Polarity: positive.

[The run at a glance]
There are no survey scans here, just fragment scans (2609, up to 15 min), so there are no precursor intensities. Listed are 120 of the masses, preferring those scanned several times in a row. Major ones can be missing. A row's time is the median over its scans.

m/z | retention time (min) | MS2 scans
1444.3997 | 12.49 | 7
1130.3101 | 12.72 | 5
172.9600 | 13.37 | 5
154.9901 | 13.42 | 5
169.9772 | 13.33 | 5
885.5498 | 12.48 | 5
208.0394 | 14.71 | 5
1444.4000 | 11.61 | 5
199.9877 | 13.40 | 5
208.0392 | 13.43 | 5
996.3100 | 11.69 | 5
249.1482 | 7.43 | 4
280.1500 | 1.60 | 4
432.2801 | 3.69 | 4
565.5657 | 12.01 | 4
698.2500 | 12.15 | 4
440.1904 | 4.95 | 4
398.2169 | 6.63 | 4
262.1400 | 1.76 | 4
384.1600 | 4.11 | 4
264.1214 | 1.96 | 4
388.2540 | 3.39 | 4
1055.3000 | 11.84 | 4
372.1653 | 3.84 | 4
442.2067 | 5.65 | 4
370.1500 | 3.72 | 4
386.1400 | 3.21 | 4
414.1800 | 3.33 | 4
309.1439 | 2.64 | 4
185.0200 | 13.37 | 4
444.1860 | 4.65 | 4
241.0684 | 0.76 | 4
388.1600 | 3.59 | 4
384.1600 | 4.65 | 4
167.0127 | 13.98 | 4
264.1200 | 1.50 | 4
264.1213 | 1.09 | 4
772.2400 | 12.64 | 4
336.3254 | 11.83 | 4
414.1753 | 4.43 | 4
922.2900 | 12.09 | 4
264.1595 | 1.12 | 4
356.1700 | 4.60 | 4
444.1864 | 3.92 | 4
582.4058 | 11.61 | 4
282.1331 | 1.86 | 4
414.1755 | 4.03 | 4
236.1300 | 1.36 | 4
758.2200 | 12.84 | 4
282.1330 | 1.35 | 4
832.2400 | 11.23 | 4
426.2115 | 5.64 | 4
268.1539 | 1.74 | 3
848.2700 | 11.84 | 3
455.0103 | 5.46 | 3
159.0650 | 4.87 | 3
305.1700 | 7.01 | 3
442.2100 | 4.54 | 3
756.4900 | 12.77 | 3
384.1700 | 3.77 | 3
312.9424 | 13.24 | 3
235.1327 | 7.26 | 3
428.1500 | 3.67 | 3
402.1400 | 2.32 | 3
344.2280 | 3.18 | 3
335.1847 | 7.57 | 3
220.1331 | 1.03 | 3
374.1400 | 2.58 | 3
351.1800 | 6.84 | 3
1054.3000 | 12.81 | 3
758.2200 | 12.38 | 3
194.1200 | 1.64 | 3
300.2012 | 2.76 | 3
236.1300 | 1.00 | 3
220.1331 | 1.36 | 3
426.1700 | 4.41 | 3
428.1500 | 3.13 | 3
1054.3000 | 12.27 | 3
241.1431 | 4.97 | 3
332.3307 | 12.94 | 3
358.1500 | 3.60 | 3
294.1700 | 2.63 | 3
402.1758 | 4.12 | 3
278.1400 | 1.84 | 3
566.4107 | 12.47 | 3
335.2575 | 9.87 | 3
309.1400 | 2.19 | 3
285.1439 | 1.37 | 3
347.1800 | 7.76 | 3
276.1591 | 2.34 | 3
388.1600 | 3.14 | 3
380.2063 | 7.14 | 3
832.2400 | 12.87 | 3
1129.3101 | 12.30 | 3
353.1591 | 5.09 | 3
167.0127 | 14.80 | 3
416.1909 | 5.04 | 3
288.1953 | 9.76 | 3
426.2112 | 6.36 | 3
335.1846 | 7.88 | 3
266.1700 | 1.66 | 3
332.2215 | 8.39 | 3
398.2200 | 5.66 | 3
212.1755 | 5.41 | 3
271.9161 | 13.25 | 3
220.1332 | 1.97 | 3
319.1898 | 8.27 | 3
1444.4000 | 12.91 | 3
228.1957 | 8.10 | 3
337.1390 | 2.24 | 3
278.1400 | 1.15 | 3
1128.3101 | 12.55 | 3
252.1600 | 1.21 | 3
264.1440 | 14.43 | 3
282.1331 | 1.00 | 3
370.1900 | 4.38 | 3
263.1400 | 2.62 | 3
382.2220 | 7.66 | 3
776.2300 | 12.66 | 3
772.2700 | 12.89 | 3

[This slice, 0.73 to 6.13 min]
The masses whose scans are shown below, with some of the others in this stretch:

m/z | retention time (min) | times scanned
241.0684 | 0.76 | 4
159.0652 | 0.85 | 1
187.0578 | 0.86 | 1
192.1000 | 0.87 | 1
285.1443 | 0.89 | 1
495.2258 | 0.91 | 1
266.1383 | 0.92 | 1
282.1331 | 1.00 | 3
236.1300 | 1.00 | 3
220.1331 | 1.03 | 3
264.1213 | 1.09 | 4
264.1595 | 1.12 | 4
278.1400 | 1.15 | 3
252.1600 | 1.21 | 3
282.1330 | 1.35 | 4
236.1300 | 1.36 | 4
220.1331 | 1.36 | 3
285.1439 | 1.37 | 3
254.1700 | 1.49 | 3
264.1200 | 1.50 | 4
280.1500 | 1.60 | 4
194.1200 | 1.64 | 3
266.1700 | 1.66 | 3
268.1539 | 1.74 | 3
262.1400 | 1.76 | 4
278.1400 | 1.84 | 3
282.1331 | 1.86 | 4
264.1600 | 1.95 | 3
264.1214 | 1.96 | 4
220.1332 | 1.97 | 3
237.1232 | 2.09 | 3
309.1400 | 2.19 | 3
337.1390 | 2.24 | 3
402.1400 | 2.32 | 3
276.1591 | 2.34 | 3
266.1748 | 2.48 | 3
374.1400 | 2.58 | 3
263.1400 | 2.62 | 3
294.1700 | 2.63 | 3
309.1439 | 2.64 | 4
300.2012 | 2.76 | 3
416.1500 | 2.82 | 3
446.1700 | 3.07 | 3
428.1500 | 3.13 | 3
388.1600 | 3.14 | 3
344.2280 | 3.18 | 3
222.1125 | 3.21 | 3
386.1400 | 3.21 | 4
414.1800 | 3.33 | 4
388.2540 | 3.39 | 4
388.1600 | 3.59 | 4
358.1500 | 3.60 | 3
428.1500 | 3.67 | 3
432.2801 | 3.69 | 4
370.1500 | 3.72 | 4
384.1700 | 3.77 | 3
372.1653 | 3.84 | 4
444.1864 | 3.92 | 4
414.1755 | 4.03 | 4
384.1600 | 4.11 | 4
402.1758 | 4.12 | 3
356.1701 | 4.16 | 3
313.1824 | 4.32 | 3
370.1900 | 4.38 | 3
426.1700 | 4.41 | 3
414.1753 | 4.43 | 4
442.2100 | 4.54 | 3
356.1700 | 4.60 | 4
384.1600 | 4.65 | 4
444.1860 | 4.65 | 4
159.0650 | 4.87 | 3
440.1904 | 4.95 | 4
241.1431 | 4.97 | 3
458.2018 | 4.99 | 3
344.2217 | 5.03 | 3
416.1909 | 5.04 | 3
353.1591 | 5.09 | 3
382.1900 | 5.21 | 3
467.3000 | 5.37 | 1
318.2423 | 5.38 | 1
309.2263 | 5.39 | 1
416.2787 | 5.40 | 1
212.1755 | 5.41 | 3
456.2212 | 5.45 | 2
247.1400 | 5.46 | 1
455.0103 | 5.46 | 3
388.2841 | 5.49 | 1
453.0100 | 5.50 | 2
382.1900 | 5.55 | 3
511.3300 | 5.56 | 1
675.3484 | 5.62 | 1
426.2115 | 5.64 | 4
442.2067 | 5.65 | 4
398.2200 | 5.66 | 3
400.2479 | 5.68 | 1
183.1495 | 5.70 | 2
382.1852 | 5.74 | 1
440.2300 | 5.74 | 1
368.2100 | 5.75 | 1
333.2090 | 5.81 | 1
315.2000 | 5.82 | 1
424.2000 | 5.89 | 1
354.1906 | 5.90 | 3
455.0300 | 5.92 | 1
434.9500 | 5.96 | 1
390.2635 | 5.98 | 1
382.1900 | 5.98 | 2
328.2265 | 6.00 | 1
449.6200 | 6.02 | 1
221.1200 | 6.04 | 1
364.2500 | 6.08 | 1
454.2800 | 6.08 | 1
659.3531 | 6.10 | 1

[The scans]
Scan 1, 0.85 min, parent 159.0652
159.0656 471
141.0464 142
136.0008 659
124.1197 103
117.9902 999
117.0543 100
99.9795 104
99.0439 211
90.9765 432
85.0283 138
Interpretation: Ion formula C7H11O4+; adduct and structure open. A better scan would help confirm this.

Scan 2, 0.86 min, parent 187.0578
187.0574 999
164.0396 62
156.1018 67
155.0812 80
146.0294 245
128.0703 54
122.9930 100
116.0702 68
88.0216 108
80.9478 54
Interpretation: Tentative composition C6H12NaO5+. A better scan would help confirm this.

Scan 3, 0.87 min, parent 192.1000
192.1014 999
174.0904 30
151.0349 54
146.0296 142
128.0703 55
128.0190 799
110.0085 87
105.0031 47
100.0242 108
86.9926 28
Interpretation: Tentative composition C11H14NO2+.

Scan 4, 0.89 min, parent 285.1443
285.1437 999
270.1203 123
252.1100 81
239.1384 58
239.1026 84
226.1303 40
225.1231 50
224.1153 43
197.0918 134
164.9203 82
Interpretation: [M+H]+ of C13H20N2O5, probably Palythene, CC=CNC1=C(OC)C(=NCC(=O)O)CC(O)(CO)C1.
Ranked candidates for C13H20N2O5 [M+H]+: Palythene, CC=CNC1=C(OC)C(=NCC(=O)O)CC(O)(CO)C1, p=0.74; none of these, p=0.26
Peaks: 197.0918 = C9H13N2O3+ (loss of C4H8O2); 224.1153 = C11H16N2O3+•; 225.1231 = C11H17N2O3+ (piece *N=C1CC(O)(CO)CC(NC=CC)=C1OC); 226.1303 = C11H18N2O3+•; 239.1026 = C11H15N2O4+ (loss of C2H6O); 239.1384 = C12H19N2O3+ (loss of CH2O2); 252.1100 = C12H16N2O4+•; 270.1203 = C12H18N2O5+•; 285.1437 = C13H21N2O5+ precursor

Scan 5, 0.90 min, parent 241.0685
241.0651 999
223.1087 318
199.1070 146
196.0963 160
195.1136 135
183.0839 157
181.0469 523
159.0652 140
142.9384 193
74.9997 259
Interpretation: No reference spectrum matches. Formula: undetermined. Losses from the precursor: C2H4O2 to 181.0469. By mass alone: 159.0652 C7H11O4+.

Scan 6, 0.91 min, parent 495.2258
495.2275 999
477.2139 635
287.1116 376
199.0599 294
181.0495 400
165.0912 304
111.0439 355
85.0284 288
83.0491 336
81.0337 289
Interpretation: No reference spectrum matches. Formula candidates: C22H39O10S+, score 0.86. If C22H39O10S+: assigned ions: 477.2139 C22H37O9S+, 287.1116 C13H19O7+, 199.0599 C9H11O5+, 181.0495 C9H9O4+, 165.0912 C10H13O2+, 111.0439 C6H7O2+, 85.0284 C4H5O2+, 83.0491 C5H7O+, 81.0337 C5H5O+. Losses from the precursor: H2O to 477.2139.

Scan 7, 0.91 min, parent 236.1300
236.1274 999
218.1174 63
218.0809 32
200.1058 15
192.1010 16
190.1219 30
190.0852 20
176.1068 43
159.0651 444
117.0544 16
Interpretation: Likely formula C13H17NO3 ([M+H]+, ion C13H18NO3+).

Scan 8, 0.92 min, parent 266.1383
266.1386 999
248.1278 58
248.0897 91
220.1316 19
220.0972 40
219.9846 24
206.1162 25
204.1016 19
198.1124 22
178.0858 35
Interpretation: Ion formula C14H20NO4+; adduct and structure open.
Peaks: 178.0858 = C10H12NO2+ (loss of C4H8O2); 198.1124 = C10H16NO3+ (loss of C4H4O); 204.1016 = C12H14NO2+ (loss of C2H6O2); 220.0972 = C12H14NO3+ (loss of C2H6O); 248.1278 = C14H18NO3+ (loss of H2O); 266.1386 = C14H20NO4+ precursor

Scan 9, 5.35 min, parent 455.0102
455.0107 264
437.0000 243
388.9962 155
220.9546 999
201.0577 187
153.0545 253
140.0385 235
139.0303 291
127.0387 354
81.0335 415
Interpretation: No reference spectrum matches. Formula: undetermined. Losses from the precursor: H2O to 437.0000. By mass alone: 153.0545 C8H9O3+, 127.0387 C6H7O3+, 81.0335 C5H5O+.

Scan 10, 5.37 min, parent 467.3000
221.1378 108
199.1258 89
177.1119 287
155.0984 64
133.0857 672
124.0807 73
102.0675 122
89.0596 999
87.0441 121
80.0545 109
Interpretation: Tentative composition C26H43O7+. A better scan would help confirm this.
Peaks: 87.0441 = C4H7O2+

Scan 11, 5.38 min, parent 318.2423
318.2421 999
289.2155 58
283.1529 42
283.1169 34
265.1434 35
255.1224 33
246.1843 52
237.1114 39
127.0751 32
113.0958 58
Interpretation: Likely formula C20H31NO2 ([M+H]+, ion C20H32NO2+).
Peaks: 113.0958 = C7H13O+; 127.0751 = C7H11O2+; 246.1843 = C16H24NO+ (loss of C4H8O); 289.2155 = C19H29O2+ (loss of CH3N); 318.2421 = C20H32NO2+ precursor

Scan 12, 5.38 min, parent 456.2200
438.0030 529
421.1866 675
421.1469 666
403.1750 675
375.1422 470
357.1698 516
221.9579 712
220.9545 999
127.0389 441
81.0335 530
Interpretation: Tentative composition C22H34NO9+.
Peaks: 81.0335 = C5H5O+; 127.0389 = C6H7O3+; 357.1698 = C21H25O5+; 375.1422 = C20H23O7+; 403.1750 = C22H27O7+ (loss of 2 H2O + NH3)

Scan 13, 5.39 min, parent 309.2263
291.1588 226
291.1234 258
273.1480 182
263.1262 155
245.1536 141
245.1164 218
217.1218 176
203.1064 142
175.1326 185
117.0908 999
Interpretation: Likely formula C15H32O6 ([M+H]+, ion C15H33O6+).

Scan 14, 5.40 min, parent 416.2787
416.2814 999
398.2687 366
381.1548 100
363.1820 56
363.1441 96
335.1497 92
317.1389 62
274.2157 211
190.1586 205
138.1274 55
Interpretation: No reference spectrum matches. Formula candidates: C25H38NO4+, score 0.94. If right, neutral C25H37NO4, [M+H]+. If C25H38NO4+: assigned ions: 398.2687 C25H36NO3+, 274.2157 C18H28NO+, 190.1586 C13H20N+, 138.1274 C9H16N+. Losses from the precursor: H2O to 398.2687.

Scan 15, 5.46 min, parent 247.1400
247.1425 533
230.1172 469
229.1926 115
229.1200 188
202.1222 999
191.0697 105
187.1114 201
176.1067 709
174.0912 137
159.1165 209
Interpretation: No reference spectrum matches. Formula: undetermined.

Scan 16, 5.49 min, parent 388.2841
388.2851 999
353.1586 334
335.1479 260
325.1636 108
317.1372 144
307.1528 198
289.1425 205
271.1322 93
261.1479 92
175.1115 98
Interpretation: Tentative composition C24H38NO3+. This spectrum alone may not be enough to confirm it.

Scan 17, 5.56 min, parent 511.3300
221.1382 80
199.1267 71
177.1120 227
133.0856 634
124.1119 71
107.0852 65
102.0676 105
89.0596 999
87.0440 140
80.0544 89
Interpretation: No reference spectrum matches. Formula: undetermined. By mass alone: 133.0856 C6H13O3+, 124.1119 C8H14N+, 107.0852 C8H11+, 89.0596 C4H9O2+, 87.0440 C4H7O2+.

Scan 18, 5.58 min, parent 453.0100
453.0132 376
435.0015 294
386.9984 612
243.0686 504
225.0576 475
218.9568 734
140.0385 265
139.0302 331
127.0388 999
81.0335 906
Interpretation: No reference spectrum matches. Formula: undetermined. By mass alone: 127.0388 C6H7O3+, 81.0335 C5H5O+.

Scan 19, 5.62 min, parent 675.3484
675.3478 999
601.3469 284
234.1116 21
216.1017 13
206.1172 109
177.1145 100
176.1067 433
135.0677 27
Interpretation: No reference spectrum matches. Formula candidates: C35H51N2O11+, score 0.25. Losses from the precursor: C2H2O3 to 601.3469.

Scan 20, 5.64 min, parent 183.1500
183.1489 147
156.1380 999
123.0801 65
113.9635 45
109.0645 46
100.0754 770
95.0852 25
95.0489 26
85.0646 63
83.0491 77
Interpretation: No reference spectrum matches. Formula: undetermined. Losses from the precursor: HCN to 156.1380. By mass alone: 156.1380 C9H18NO+, 123.0801 C8H11O+, 100.0754 C5H10NO+, 85.0646 C5H9O+, 83.0491 C5H7O+.

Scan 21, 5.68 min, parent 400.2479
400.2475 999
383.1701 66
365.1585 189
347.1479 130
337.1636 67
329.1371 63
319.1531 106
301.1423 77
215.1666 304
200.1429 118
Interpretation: Tentative composition C24H34NO4+.
Peaks: 200.1429 = C14H18N+; 215.1666 = C15H21N+•; 301.1423 = C18H21O4+ (loss of C6H13N); 400.2475 = C24H34NO4+ precursor

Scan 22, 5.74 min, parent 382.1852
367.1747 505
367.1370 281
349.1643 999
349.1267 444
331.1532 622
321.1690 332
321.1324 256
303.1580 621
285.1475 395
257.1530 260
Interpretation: Tentative composition C19H28NO7+.
Peaks: 257.1530 = C17H21O2+; 285.1475 = C18H21O3+; 303.1580 = C18H23O4+ (loss of CH5NO3); 321.1324 = C17H21O6+ (loss of C2H7NO); 321.1690 = C18H25O5+ (loss of CH3NO2)

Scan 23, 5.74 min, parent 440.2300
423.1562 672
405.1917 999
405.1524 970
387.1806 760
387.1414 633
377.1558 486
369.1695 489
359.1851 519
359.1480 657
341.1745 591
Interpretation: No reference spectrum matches. Formula: undetermined. Losses from the precursor: H2O + NH3 to 405.1917.

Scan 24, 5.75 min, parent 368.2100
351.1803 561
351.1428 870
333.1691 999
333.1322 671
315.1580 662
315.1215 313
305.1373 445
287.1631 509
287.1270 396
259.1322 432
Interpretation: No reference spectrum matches. Formula: undetermined.

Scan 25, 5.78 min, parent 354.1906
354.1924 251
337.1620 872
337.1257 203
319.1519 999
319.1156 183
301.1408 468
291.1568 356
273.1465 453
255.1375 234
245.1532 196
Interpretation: Ion formula C18H28NO6+; adduct and structure open. This ion alone may not settle the call.

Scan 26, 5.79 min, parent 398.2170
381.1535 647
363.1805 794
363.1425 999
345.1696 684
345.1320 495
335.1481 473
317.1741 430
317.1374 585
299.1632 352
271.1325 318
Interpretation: Likely formula C20H28O7 ([M+NH4]+, ion C20H32NO7+).
Peaks: 271.1325 = C17H19O3+; 299.1632 = C19H23O3+; 317.1374 = C18H21O5+; 317.1741 = C19H25O4+; 335.1481 = C18H23O6+; 345.1696 = C20H25O5+ (loss of 2 H2O + NH3); 363.1805 = C20H27O6+ (loss of H2O + NH3)

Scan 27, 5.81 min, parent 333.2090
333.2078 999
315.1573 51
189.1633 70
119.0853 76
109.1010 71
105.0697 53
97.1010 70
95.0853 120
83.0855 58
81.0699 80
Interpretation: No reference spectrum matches. Formula candidates: C17H33O4S+, score 0.88; C20H30ClN2+, score 0.12. If right, neutral C17H32O4S, [M+H]+. If C17H33O4S+: assigned product ions: 189.1633 C14H21+, 119.0853 C9H11+, 109.1010 C8H13+, 105.0697 C8H9+, 97.1010 C7H13+, 95.0853 C7H11+, 83.0855 C6H11+, 81.0699 C6H9+.

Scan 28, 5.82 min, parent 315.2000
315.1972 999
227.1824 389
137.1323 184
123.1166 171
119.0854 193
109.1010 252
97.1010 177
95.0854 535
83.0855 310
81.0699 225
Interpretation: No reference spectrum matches. Formula: undetermined. By mass alone: 137.1323 C10H17+, 123.1166 C9H15+, 109.1010 C8H13+, 97.1010 C7H13+, 95.0854 C7H11+, 83.0855 C6H11+, 81.0699 C6H9+.

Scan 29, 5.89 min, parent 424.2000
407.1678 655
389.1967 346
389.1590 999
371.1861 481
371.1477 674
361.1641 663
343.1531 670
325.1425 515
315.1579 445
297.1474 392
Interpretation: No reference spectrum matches. Formula: undetermined.

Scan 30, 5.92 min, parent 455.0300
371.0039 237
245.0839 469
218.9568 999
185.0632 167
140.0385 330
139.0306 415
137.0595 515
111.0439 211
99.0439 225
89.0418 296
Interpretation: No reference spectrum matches. Formula: undetermined. By mass alone: 111.0439 C6H7O2+, 99.0439 C5H7O2+.

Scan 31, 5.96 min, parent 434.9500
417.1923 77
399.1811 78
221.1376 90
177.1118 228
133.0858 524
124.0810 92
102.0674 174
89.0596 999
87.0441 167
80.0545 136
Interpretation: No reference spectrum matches. Formula: undetermined. By mass alone: 133.0858 C6H13O3+, 89.0596 C4H9O2+, 87.0441 C4H7O2+.

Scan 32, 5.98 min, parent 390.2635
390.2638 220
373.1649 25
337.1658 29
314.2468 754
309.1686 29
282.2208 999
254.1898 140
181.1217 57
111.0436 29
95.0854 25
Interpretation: Likely formula C23H35NO4 ([M+H]+, ion C23H36NO4+).
Peaks: 181.1217 = C11H17O2+; 254.1898 = C18H24N+; 282.2208 = C20H28N+; 314.2468 = C21H32NO+ (loss of C2H4O3); 390.2638 = C23H36NO4+ precursor

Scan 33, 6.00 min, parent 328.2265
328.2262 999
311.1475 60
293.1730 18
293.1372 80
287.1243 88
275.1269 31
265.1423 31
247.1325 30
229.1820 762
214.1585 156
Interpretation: Tentative composition C21H30NO2+.
Peaks: 214.1585 = C15H20N+; 229.1820 = C16H23N+•; 328.2262 = C21H30NO2+ precursor

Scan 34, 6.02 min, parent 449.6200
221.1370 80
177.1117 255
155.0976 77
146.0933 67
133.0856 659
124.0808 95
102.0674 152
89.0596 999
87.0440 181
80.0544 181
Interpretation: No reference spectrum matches. Formula: undetermined. By mass alone: 133.0856 C6H13O3+, 89.0596 C4H9O2+, 87.0440 C4H7O2+.

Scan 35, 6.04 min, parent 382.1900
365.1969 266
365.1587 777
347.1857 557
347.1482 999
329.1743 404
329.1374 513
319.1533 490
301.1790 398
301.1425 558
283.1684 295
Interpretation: Likely metal adduct ion.

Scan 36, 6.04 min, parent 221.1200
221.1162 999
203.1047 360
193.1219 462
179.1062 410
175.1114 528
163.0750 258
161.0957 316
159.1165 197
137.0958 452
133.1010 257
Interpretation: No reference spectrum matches. Formula: undetermined.

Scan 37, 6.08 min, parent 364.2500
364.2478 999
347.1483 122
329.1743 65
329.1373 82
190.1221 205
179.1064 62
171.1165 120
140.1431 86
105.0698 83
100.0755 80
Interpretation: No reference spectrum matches. Formula: undetermined. By mass alone: 171.1165 C13H15+, 140.1431 C9H18N+, 105.0698 C8H9+, 100.0755 C5H10NO+.

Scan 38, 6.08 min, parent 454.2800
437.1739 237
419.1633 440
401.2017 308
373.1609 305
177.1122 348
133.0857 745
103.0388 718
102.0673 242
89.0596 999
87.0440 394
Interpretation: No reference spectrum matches. Formula candidates: C24H40NO7+, score 0.19. By mass alone: 133.0857 C6H13O3+, 103.0388 C4H7O3+, 89.0596 C4H9O2+, 87.0440 C4H7O2+.

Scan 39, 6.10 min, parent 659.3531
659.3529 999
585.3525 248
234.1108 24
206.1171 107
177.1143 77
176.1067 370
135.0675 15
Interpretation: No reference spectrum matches. Formula candidates: C35H51N2O10+, score 0.32. Losses from the precursor: C2H2O3 to 585.3525.

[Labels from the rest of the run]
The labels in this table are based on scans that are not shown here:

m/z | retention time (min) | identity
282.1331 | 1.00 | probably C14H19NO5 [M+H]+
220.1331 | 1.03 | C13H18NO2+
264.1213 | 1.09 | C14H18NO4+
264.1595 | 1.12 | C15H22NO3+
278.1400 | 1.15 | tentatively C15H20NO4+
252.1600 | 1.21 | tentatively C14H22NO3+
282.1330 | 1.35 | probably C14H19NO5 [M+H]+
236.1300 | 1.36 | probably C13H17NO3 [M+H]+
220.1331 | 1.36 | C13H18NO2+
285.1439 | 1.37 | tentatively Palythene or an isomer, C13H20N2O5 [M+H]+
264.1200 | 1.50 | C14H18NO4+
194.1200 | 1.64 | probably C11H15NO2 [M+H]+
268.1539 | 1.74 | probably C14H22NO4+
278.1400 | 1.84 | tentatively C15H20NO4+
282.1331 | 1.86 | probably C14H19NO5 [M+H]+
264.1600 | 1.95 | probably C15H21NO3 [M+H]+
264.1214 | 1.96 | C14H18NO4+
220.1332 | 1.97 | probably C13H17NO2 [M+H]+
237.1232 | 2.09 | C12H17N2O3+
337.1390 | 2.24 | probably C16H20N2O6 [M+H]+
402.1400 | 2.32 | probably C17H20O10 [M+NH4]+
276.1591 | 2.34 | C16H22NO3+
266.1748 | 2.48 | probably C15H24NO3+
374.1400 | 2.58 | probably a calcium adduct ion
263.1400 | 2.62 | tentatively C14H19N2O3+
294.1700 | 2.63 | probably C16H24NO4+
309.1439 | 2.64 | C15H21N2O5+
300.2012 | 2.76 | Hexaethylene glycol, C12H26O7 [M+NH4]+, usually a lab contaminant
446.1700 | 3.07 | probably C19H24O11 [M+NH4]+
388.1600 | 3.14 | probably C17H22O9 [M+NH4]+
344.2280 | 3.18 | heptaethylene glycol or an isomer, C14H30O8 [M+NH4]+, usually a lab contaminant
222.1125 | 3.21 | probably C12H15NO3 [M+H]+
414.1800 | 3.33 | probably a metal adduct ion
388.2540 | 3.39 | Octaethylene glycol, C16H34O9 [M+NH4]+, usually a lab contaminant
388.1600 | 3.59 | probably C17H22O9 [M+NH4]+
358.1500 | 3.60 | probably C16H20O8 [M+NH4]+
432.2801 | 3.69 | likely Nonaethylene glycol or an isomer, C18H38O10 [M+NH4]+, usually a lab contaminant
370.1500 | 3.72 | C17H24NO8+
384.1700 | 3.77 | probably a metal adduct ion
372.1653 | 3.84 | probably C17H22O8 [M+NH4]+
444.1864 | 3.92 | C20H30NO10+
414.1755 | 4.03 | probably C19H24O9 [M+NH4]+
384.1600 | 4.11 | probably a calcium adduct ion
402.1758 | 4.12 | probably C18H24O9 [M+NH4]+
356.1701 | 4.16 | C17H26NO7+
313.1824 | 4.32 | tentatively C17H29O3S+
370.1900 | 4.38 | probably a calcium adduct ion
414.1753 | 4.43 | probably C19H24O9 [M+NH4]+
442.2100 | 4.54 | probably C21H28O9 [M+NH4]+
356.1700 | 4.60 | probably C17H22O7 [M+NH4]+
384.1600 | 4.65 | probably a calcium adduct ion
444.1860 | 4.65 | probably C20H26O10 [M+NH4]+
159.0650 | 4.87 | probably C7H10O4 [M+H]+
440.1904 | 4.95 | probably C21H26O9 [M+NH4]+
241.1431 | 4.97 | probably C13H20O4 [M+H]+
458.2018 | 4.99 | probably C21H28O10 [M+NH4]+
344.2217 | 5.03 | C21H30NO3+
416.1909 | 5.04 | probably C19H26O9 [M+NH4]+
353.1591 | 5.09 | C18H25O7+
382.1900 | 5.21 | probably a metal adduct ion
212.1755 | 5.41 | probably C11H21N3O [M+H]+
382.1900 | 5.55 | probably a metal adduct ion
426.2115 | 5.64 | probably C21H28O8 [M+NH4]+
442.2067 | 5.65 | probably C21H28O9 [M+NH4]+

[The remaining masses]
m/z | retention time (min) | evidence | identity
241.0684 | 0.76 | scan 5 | no label
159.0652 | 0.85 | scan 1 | probably C7H11O4+
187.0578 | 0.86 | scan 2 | tentatively C6H12NaO5+
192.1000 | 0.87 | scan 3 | tentatively C11H14NO2+
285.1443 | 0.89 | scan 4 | likely Palythene, C13H20N2O5 [M+H]+
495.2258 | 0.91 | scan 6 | no label
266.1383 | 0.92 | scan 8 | C14H20NO4+
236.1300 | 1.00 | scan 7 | probably C13H17NO3 [M+H]+
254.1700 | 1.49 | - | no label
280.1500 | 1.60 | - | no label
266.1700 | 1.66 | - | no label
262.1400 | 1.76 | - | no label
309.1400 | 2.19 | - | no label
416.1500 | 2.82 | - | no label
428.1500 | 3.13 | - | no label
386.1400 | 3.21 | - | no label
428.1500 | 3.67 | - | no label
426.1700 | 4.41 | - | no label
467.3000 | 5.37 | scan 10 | tentatively C26H43O7+
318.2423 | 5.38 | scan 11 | probably C20H31NO2 [M+H]+
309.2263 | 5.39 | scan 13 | probably C15H32O6 [M+H]+
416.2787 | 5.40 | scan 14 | no label
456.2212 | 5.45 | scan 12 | tentatively C22H34NO9+
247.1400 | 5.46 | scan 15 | no label
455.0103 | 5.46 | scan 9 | no label
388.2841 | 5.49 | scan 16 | tentatively C24H38NO3+
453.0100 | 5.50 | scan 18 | no label
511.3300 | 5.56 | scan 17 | no label
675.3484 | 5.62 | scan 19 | no label
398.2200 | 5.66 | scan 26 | probably C20H28O7 [M+NH4]+
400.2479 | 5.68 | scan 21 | tentatively C24H34NO4+
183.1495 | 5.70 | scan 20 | no label
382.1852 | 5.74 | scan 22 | tentatively C19H28NO7+
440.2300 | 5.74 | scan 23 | no label
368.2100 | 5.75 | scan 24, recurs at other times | no label (perhaps background, or a peak's tail)
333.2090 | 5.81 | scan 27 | no label
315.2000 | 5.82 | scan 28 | no label
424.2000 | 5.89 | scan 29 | no label
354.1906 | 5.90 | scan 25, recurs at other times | probably C18H28NO6+ (perhaps background, or a peak's tail)
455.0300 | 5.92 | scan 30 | no label
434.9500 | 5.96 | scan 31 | no label
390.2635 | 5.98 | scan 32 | probably C23H35NO4 [M+H]+
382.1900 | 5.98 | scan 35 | probably a metal adduct ion
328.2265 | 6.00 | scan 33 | tentatively C21H30NO2+
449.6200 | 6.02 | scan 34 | no label
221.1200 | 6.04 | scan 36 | no label
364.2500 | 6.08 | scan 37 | no label
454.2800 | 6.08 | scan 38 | no label
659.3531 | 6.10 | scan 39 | no label